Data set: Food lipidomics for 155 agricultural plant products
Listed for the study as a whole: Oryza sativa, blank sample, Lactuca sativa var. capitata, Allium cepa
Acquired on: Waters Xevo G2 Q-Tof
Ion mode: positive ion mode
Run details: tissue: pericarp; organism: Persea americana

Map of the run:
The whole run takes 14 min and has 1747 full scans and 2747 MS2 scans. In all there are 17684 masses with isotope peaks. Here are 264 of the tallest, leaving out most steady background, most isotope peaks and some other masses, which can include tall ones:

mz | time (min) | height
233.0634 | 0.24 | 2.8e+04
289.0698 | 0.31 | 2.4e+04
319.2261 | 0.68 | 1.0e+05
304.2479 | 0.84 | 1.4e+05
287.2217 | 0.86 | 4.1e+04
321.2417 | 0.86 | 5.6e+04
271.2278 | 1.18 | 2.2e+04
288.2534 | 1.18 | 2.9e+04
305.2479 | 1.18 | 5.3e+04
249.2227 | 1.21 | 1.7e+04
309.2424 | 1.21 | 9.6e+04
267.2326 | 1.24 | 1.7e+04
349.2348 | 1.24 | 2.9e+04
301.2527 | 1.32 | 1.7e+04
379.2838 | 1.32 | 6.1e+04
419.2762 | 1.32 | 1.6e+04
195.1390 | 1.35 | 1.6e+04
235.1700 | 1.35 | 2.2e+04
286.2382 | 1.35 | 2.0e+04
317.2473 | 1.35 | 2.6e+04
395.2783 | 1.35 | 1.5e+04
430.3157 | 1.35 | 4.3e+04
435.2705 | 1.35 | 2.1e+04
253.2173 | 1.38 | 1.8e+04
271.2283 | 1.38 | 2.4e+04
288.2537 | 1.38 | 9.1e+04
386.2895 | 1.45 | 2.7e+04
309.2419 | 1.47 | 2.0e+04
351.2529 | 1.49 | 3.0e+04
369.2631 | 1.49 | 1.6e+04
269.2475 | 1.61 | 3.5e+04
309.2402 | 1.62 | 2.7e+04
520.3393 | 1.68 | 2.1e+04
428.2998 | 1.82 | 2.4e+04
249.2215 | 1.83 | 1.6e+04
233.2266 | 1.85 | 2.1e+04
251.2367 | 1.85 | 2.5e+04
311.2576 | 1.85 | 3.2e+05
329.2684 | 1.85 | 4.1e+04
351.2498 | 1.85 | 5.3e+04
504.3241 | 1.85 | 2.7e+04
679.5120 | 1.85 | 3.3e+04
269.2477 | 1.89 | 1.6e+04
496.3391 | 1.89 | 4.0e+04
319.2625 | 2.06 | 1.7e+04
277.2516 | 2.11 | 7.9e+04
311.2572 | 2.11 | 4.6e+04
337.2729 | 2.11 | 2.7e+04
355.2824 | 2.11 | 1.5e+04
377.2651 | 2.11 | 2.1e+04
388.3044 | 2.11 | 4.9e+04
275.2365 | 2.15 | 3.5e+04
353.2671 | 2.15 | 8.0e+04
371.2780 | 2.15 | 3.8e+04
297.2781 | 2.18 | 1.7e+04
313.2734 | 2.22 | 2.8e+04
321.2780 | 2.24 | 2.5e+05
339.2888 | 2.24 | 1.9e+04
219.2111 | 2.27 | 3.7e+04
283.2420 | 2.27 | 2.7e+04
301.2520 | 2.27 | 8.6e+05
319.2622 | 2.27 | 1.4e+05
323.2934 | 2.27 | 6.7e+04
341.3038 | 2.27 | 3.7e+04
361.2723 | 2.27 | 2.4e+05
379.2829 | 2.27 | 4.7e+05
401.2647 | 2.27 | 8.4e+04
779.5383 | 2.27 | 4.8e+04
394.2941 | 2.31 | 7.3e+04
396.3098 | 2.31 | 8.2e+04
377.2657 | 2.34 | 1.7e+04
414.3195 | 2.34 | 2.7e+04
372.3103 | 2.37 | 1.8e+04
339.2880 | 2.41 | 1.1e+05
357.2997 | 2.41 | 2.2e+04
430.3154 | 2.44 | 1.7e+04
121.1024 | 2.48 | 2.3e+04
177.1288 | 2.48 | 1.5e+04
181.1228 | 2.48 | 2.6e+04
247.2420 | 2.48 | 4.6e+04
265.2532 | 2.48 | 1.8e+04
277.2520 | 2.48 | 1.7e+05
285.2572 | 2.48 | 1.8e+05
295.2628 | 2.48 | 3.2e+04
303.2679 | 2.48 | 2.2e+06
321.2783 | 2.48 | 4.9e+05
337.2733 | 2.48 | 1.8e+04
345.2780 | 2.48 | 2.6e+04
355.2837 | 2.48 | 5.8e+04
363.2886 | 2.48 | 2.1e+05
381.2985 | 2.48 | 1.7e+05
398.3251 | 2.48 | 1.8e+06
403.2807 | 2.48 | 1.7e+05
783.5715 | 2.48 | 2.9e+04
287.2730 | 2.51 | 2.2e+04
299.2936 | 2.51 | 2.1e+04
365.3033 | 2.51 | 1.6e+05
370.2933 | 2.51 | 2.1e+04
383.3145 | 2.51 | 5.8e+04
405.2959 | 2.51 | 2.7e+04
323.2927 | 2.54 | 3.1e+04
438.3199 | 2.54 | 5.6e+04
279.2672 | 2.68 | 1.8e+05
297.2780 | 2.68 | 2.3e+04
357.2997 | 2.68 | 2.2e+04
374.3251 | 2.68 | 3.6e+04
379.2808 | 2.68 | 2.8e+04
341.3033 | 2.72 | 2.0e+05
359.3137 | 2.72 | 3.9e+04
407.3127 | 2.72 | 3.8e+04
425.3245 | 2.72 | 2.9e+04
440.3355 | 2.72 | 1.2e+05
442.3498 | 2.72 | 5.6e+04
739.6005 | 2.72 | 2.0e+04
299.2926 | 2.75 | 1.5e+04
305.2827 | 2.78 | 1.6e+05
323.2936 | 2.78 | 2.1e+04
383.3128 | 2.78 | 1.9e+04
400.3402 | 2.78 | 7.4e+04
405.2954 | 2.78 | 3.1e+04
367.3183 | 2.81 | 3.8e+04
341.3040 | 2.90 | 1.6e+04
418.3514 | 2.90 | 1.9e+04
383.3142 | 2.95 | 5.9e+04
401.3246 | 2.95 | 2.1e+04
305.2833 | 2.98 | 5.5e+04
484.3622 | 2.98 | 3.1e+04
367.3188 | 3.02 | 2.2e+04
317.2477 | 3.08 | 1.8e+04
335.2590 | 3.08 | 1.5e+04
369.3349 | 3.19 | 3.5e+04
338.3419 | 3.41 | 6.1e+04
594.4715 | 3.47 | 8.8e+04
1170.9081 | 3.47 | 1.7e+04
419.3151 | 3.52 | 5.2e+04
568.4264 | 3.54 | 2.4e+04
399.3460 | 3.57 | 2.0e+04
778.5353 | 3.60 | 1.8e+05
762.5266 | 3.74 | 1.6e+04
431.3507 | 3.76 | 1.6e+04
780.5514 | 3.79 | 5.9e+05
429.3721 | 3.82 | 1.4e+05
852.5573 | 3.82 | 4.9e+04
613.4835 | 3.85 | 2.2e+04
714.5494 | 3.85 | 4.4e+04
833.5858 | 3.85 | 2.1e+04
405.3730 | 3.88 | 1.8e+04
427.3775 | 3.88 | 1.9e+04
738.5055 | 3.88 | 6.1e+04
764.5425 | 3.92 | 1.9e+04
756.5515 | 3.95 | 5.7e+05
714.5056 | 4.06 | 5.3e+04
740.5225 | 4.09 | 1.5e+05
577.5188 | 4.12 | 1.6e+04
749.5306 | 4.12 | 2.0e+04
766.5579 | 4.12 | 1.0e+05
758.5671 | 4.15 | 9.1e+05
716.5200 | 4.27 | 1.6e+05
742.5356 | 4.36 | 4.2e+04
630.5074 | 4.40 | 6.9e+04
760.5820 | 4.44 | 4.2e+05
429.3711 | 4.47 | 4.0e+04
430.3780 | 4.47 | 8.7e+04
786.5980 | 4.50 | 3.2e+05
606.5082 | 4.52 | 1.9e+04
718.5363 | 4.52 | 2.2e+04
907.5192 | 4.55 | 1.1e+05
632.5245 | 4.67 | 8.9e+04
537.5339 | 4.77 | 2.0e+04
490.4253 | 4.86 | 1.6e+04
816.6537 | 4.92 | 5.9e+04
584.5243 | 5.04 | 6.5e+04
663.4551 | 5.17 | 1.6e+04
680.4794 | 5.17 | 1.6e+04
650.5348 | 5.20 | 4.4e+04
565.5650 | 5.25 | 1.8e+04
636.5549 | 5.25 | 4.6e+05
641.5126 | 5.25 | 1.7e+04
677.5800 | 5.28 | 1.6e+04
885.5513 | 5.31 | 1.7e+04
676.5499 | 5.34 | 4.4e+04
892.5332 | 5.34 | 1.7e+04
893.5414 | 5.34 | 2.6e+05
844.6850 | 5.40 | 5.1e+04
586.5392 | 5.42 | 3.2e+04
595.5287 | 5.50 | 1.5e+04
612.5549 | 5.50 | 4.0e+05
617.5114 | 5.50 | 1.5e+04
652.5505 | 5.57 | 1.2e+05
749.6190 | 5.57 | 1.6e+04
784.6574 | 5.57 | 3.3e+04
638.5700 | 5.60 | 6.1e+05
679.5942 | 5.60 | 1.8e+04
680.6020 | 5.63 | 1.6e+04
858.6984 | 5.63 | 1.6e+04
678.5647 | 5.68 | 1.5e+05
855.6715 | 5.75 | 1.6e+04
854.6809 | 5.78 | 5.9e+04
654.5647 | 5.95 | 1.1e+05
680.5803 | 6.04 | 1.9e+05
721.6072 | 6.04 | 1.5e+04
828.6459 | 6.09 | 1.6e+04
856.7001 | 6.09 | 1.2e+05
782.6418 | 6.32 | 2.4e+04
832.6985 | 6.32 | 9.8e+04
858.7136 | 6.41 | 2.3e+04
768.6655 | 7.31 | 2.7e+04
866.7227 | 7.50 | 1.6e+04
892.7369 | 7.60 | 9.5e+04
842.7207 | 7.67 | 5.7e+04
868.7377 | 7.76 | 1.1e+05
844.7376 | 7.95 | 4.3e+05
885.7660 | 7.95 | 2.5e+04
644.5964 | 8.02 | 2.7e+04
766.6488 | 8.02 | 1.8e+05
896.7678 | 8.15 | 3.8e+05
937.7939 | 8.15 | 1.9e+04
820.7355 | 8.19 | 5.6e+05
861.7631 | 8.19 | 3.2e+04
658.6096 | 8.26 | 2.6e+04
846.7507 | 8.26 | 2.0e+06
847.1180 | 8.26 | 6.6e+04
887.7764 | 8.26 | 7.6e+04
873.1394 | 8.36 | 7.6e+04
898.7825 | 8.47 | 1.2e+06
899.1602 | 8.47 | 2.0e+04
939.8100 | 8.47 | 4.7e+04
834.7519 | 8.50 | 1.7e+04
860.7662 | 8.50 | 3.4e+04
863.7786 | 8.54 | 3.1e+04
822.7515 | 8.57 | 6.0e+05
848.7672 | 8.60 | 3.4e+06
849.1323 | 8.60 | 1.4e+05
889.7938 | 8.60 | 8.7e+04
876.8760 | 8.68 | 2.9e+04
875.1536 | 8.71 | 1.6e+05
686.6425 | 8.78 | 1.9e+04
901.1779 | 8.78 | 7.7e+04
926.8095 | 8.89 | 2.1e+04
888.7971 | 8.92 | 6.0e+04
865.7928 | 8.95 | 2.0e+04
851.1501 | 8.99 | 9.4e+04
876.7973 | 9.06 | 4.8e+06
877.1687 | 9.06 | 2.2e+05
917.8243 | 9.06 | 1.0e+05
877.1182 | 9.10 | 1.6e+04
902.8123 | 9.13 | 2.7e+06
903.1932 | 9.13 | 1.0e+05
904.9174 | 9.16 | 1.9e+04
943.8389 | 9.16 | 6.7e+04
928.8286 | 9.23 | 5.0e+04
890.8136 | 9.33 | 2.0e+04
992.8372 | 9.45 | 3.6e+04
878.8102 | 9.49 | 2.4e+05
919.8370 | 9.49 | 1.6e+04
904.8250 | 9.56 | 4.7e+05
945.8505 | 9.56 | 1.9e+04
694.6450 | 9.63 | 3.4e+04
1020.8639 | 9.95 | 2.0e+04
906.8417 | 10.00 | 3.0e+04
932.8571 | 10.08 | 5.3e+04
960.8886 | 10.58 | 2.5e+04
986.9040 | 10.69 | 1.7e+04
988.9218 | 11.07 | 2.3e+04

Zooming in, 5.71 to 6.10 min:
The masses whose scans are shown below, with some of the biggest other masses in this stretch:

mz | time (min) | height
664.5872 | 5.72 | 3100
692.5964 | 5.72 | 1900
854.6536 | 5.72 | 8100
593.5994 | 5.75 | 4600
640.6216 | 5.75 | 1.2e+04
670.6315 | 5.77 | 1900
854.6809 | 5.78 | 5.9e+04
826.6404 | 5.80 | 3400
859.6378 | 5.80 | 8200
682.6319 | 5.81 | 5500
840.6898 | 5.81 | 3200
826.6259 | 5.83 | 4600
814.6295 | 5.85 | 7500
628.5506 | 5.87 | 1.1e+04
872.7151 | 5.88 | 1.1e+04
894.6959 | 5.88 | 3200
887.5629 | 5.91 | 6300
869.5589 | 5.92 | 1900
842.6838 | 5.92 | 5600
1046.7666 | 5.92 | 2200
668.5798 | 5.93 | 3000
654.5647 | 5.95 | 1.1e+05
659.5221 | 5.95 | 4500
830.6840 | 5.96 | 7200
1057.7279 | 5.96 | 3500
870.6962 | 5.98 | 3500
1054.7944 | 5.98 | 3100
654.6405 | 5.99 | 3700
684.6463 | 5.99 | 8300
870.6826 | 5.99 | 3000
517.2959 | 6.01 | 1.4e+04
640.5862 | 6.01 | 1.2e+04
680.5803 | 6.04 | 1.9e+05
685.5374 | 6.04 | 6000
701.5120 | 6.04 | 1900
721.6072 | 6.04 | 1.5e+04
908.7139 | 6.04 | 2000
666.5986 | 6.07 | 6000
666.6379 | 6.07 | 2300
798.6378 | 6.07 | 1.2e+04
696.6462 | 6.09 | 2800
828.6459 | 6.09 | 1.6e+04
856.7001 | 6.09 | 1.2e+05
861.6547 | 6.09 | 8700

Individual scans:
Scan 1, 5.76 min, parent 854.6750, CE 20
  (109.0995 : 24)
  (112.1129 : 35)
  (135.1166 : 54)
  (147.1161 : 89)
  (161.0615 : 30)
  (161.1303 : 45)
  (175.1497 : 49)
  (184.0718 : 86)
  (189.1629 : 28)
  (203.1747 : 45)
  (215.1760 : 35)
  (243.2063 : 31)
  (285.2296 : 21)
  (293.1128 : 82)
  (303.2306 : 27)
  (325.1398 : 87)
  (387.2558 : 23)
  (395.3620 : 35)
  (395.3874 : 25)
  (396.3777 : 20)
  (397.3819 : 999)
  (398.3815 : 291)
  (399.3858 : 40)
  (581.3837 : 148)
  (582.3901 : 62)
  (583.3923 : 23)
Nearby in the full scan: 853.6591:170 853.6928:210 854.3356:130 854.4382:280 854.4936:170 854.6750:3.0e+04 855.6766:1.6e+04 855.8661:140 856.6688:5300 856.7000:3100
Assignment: Tentative composition C53H90NO7+. The selected precursor is its M+2 isotope peak. Confidence 0.55.

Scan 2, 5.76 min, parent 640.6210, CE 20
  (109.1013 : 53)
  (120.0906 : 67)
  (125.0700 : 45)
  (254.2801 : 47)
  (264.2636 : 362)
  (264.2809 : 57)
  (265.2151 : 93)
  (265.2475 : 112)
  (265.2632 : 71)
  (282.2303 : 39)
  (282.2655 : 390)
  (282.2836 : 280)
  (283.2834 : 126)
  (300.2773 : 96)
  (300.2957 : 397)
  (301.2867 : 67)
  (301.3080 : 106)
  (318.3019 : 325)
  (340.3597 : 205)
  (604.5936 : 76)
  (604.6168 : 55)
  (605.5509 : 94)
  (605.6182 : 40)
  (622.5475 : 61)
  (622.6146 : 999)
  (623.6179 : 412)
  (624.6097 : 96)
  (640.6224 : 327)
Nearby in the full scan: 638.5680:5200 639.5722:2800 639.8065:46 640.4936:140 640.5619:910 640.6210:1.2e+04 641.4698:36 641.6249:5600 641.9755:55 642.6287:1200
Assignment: The ion is C40H82NO4+. A better scan would help confirm this.

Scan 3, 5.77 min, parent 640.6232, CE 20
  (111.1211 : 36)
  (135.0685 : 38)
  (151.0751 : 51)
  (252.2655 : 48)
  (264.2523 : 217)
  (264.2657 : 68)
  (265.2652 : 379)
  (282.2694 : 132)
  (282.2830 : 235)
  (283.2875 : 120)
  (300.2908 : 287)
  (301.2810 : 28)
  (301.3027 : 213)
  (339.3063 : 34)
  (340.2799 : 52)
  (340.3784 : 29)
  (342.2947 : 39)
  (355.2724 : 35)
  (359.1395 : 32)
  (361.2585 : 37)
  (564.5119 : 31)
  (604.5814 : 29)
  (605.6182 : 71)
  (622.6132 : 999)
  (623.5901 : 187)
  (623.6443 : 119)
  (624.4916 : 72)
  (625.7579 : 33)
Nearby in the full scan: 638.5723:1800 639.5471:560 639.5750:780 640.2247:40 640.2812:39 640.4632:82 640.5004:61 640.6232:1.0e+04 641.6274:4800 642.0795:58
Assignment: The ion is C40H82NO4+.

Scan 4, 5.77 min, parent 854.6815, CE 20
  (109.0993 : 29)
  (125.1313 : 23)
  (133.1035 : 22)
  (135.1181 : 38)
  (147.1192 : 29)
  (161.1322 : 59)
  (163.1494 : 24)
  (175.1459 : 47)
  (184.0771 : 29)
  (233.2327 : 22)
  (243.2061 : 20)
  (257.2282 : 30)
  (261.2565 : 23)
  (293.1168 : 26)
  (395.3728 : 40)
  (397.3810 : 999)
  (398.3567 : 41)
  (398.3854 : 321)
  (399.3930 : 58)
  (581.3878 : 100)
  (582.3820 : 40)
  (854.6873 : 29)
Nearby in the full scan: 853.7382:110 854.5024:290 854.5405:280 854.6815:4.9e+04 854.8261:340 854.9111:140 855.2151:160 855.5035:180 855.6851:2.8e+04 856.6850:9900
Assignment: Ion C53H92NO7+, likely [M+NH4]+ of C53H88O7; structure open. A better scan would help confirm this. Confidence 0.82.
Assigned peaks:
854.6873: C53H92NO7+ (precursor)
397.3810: C29H49+
161.1322: C12H17+
Candidates for C53H88O7 [M+NH4]+, with the chance of each:
CCC=CCC=CCC=CCCCCCCCC(=O)OCC1OC(OC2CCC3(C)C(=CCC4C3CCC3(C)C(C(C)CCC(CC)C(C)C)CCC43)C2)C(O)C(O)C1O: 0.14
CCCCCCC=CCC=CCCCCCCCC(=O)OCC1OC(OC2CCC3(C)C(=CCC4C3CCC3(C)C(C(C)C=CC(C)C(C)C)CCC43)C2)C(O)C(O)C1O: 0.03
not listed: 0.83

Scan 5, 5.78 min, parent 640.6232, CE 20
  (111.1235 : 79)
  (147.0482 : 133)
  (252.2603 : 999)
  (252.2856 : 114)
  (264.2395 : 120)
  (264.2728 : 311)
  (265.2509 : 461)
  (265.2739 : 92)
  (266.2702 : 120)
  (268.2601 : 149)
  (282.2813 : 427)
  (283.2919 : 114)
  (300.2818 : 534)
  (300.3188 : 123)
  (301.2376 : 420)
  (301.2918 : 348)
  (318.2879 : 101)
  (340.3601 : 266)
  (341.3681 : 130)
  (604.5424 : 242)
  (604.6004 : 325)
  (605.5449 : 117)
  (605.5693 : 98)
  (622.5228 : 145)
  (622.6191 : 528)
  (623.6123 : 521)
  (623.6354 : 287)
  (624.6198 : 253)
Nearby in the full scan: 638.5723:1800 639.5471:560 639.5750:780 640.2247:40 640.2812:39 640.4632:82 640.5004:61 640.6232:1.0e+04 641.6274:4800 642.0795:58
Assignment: The ion is C40H82NO4+. A better scan would help confirm this.

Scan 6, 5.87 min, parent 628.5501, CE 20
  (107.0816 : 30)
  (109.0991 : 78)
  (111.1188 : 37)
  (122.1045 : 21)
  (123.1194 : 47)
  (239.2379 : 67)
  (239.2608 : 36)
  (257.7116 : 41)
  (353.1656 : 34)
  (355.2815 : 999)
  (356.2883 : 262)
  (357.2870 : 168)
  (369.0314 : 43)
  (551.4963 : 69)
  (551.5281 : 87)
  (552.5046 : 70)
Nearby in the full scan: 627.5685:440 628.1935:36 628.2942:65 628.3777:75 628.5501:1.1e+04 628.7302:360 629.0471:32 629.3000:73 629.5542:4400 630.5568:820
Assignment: The ion is C37H74NO6+. A better scan would help confirm this.

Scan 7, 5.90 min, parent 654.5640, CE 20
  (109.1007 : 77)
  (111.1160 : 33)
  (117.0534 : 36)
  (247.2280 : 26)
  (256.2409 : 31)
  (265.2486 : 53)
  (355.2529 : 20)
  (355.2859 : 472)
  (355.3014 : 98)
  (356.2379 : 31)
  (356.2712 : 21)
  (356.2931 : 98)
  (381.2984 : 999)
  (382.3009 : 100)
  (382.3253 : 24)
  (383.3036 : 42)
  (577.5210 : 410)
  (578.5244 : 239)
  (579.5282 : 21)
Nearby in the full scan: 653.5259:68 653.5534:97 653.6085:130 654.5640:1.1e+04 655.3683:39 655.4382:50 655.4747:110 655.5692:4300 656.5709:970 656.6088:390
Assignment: Ion C39H76NO6+, likely [M+NH4]+ of C39H72O6; structure open. Confidence 0.96.
Assigned peaks:
577.5210: C37H69O4+
381.2984: C23H41O4+
356.2931: C24H38NO+
355.3014: C25H39O+
355.2859: C21H39O4+
109.1007: C8H13+

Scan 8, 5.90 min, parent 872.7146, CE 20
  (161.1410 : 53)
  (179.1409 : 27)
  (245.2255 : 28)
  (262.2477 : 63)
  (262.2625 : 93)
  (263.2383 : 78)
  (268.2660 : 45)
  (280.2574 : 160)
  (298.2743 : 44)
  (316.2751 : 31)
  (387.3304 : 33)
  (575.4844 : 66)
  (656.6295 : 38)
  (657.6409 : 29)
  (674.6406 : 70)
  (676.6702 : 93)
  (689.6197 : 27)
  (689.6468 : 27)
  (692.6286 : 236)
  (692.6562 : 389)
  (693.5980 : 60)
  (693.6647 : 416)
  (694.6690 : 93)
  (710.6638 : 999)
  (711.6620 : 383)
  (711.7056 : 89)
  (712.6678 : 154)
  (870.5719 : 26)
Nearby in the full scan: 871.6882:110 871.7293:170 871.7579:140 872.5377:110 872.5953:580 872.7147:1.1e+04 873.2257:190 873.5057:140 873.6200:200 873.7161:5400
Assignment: Ion C50H98NO10+, likely [M+H]+ of C50H97NO10; structure open. Confidence 0.94. Class: Sphingolipids.
Assigned peaks:
711.7056: C49H91O2+
711.6620: C48H87O3+
710.6638: C44H88NO5+
692.6562: C44H86NO4+
674.6406: C44H84NO3+
298.2743: C18H36NO2+
263.2383: C18H31O+

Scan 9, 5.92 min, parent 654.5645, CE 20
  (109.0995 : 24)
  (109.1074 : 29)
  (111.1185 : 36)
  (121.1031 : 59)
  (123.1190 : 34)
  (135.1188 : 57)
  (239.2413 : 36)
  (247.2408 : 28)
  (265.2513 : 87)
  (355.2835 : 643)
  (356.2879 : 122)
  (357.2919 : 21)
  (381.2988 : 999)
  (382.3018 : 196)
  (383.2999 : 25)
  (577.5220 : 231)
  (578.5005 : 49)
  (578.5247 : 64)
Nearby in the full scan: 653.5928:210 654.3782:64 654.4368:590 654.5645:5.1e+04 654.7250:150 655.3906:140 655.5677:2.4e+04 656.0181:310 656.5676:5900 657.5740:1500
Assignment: Ion C39H76NO6+, likely [M+NH4]+ of C39H72O6; structure open. Confidence 0.99.
Assigned peaks:
577.5220: C37H69O4+
381.2988: C23H41O4+
355.2835: C21H39O4+
265.2513: C18H33O+

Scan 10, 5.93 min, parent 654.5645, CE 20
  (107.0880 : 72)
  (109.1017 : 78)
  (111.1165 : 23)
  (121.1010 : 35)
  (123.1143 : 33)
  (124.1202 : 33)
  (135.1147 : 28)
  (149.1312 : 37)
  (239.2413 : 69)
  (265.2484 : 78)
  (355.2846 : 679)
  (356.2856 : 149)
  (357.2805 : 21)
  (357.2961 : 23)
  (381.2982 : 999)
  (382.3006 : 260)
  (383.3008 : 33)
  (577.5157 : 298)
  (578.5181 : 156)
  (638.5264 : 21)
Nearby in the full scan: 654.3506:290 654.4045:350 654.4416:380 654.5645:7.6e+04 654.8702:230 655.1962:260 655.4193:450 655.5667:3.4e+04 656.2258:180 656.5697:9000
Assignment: Ion C39H76NO6+, likely [M+NH4]+ of C39H72O6; structure open. Confidence 0.99.
Assigned peaks:
578.5181: C36H68NO4+
577.5157: C37H69O4+
381.2982: C23H41O4+
355.2846: C21H39O4+
109.1017: C8H13+

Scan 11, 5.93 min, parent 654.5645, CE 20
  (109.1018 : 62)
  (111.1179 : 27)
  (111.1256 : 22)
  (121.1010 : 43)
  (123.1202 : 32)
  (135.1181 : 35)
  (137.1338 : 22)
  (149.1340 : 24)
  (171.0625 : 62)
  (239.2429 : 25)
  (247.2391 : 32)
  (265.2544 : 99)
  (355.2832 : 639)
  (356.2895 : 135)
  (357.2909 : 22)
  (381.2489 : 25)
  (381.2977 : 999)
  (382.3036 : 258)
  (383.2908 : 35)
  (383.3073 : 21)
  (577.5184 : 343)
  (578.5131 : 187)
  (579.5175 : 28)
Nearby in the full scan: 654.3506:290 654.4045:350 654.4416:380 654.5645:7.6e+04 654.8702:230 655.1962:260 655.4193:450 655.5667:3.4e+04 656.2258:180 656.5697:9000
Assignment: Ion C39H76NO6+, likely [M+NH4]+ of C39H72O6; structure open. Confidence 0.99.
Assigned peaks:
578.5131: C36H68NO4+
577.5184: C37H69O4+
381.2977: C23H41O4+
355.2832: C21H39O4+
121.1010: C9H13+
109.1018: C8H13+

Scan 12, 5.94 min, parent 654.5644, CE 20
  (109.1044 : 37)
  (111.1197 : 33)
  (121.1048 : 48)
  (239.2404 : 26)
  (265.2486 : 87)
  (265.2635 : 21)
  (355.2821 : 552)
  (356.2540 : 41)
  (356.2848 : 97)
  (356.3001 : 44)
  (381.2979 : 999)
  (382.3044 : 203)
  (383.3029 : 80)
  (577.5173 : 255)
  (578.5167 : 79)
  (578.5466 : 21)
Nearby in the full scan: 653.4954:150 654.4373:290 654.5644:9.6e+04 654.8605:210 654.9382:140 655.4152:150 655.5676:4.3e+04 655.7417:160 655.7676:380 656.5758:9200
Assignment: Ion C39H76NO6+, likely [M+NH4]+ of C39H72O6; structure open. Confidence 0.98.
Assigned peaks:
578.5167: C36H68NO4+
577.5173: C37H69O4+
381.2979: C23H41O4+
355.2821: C21H39O4+

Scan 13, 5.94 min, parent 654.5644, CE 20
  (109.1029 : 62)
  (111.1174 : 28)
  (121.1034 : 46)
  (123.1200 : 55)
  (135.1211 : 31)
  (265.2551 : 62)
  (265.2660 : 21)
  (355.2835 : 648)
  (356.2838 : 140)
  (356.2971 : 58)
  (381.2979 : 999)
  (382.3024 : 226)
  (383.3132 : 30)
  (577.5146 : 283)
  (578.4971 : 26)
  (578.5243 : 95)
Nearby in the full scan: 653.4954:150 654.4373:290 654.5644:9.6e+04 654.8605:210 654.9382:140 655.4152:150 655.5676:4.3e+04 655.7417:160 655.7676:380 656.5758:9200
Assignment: Ion C39H76NO6+, likely [M+NH4]+ of C39H72O6; structure open. Confidence 0.99.
Assigned peaks:
381.2979: C23H41O4+
356.2971: C24H38NO+
355.2835: C21H39O4+

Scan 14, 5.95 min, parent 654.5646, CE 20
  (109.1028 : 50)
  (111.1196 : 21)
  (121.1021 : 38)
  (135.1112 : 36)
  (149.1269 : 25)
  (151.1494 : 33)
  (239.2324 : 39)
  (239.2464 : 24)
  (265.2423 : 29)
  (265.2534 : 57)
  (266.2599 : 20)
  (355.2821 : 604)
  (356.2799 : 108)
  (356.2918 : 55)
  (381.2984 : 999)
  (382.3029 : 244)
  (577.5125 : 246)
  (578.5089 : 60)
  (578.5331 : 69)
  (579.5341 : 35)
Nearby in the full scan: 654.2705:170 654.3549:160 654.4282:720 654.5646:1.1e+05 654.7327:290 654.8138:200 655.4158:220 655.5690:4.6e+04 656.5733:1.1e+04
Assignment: Ion C39H76NO6+, likely [M+NH4]+ of C39H72O6; structure open. Confidence 0.98.
Assigned peaks:
381.2984: C23H41O4+
356.2799: C20H38NO4+
355.2821: C21H39O4+
265.2534: C18H33O+

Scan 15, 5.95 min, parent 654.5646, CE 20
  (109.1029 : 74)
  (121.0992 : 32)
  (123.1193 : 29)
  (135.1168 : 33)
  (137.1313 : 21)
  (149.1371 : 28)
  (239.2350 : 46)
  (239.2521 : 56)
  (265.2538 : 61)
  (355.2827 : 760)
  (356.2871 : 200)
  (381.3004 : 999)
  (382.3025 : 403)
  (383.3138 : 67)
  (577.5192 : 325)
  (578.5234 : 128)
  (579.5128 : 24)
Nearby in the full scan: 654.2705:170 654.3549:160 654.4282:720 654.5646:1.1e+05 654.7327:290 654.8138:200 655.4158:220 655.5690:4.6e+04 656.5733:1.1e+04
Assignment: Ion C39H76NO6+, likely [M+NH4]+ of C39H72O6; structure open. Confidence 0.99.
Assigned peaks:
577.5192: C37H69O4+
383.3138: C23H43O4+
381.3004: C23H41O4+
355.2827: C21H39O4+
265.2538: C18H33O+

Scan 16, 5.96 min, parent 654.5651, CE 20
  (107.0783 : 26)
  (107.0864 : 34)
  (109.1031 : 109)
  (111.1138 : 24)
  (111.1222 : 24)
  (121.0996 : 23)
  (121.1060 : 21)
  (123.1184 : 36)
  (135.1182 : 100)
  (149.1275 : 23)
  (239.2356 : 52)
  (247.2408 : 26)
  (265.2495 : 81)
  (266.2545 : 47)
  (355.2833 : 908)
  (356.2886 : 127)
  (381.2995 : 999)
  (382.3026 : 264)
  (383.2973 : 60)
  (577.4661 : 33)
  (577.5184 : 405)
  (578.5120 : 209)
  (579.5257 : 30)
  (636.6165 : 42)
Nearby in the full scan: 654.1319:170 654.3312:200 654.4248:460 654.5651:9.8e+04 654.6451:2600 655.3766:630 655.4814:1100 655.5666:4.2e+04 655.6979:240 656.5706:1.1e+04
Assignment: The ion is C39H76NO6+. Confidence 1.00.
Assigned peaks:
578.5120: C36H68NO4+
577.5184: C37H69O4+
381.2995: C23H41O4+
355.2833: C21H39O4+
239.2356: C16H31O+

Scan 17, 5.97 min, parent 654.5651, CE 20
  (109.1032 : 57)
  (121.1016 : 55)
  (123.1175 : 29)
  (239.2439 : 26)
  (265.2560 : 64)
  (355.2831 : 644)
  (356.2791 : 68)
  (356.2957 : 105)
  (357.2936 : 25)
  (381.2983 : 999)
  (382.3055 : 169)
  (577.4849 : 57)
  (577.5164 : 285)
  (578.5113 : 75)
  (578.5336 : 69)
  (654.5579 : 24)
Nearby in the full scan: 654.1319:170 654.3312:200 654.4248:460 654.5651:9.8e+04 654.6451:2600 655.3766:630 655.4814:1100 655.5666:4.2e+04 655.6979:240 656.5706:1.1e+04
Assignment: Ion C39H76NO6+, likely [M+NH4]+ of C39H72O6; structure open. Confidence 0.98.
Assigned peaks:
578.5113: C36H68NO4+
577.5164: C37H69O4+
577.4849: C36H65O5+
381.2983: C23H41O4+
356.2957: C24H38NO+
356.2791: C20H38NO4+
355.2831: C21H39O4+
121.1016: C9H13+

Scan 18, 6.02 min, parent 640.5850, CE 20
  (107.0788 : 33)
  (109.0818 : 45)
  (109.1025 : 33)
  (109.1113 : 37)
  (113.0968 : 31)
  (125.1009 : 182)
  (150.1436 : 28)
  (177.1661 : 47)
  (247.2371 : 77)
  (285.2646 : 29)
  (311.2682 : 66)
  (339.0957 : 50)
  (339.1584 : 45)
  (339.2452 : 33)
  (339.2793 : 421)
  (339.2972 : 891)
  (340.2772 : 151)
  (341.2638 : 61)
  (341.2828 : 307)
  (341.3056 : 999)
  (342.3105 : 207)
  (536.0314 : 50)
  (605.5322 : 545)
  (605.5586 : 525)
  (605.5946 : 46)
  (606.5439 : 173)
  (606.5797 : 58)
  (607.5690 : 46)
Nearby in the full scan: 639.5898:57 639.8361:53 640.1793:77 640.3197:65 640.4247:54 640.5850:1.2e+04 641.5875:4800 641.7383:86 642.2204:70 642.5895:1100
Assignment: Ion C39H78NO5+, likely [M+NH4]+ of C39H74O5; structure open.

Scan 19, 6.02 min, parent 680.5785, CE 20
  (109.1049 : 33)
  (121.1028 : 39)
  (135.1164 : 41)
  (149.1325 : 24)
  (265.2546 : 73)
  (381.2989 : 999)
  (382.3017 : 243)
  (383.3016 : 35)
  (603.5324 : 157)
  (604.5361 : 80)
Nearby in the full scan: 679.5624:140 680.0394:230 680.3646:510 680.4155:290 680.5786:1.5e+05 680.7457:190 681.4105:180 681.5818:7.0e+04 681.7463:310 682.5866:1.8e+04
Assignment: Ion C41H78NO6+, likely [M+NH4]+ of C41H74O6; structure open. Confidence 0.99. Class: Glycerolipids.
Assigned peaks:
603.5324: C39H71O4+
381.2989: C23H41O4+
135.1164: C10H15+

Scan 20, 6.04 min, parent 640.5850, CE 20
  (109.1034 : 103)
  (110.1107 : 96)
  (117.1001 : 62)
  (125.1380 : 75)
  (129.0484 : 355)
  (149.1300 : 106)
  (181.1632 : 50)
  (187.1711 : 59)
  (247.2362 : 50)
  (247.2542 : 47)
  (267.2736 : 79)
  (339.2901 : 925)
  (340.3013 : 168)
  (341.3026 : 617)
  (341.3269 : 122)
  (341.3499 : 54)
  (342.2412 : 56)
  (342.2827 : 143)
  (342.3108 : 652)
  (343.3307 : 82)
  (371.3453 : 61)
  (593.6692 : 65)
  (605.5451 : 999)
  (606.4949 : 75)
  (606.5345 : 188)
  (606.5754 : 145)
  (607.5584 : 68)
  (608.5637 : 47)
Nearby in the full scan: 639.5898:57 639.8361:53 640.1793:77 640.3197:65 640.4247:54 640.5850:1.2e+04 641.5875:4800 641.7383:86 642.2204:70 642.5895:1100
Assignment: Lipid: DG 18:0_18:1 (C39H74O5, [M+NH4]+).
Assigned peaks:
608.5637: C38H74NO4+
340.3013: C24H38N+
339.2901: C21H39O3+

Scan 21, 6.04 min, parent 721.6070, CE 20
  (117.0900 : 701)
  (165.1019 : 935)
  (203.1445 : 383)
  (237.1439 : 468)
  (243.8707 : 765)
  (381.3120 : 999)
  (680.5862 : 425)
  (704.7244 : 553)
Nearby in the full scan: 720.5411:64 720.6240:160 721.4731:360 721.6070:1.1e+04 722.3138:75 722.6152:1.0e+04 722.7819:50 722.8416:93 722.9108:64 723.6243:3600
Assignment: The ion is C43H81N2O6+. This ion alone may not settle the call. Confidence 0.96.
Assigned peaks:
680.5862: C41H78NO6+
381.3120: C22H41N2O3+
237.1439: C9H21N2O5+
165.1019: C9H13N2O+
117.0900: C6H13O2+

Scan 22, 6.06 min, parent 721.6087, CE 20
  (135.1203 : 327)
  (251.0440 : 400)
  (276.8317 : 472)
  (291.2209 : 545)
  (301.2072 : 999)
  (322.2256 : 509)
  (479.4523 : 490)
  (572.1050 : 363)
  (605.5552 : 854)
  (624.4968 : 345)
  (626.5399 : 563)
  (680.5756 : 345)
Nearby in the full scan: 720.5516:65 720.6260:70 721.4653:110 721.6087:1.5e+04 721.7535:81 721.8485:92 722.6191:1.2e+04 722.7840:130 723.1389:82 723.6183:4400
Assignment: The ion is C43H81N2O6+. This ion alone may not settle the call.

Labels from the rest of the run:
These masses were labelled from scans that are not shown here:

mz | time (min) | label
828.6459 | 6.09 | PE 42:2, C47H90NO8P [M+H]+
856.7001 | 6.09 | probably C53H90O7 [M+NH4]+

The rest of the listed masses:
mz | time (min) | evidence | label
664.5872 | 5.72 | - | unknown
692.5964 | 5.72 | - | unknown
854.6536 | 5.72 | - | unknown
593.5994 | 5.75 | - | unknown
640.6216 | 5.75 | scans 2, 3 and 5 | probably C40H82NO4+
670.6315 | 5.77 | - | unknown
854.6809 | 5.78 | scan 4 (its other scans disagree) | probably C53H88O7 [M+NH4]+
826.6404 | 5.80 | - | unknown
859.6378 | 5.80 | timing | probably [M+Na]+ of the molecule that gives 854.6809 (C53H88O7)
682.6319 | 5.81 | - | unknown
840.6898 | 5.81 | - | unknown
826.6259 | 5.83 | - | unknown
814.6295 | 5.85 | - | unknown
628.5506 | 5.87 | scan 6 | probably C37H74NO6+
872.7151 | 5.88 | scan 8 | probably C50H97NO10 [M+H]+
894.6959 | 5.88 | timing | probably [M+Na]+ of the molecule that gives 872.7151 (C50H97NO10)
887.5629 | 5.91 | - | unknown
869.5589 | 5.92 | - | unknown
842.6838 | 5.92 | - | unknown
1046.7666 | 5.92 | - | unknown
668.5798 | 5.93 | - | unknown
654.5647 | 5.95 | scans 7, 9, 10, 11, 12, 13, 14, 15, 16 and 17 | probably C39H72O6 [M+NH4]+
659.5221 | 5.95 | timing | probably [M+Na]+ of the molecule that gives 654.5647 (C39H72O6)
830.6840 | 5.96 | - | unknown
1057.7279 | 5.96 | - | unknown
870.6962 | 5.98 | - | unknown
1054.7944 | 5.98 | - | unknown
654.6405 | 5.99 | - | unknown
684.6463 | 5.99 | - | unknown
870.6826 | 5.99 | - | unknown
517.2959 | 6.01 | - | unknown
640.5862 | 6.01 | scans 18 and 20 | DG 18:0_18:1, C39H74O5 [M+NH4]+
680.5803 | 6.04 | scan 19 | probably C41H74O6 [M+NH4]+
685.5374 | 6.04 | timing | probably [M+Na]+ of the molecule that gives 680.5803 (C41H74O6)
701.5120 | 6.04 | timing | probably [M+K]+ of the molecule that gives 680.5803 (C41H74O6)
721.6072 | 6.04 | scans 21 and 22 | probably C43H81N2O6+
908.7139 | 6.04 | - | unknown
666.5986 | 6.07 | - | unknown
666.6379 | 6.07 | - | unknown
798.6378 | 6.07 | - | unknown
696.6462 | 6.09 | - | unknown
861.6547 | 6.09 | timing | probably [M+Na]+ of the molecule that gives 856.7001 (C53H90O7)

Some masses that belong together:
- At 5.78 min, 2 masses probably come from one molecule, C53H88O7: 854.6809 [M+NH4]+ and 859.6378 [M+Na]+.
- At 5.88 min, 2 masses probably come from one molecule, C50H97NO10: 872.7151 [M+H]+ and 894.6959 [M+Na]+.
- At 5.95 min, 2 masses probably come from one molecule, C39H72O6: 654.5647 [M+NH4]+ and 659.5221 [M+Na]+.
- At 6.04 min, 3 masses probably come from one molecule, C41H74O6: 680.5803 [M+NH4]+, 685.5374 [M+Na]+ and 701.5120 [M+K]+.
- At 6.09 min, 2 masses probably come from one molecule, C53H90O7: 856.7001 [M+NH4]+ and 861.6547 [M+Na]+.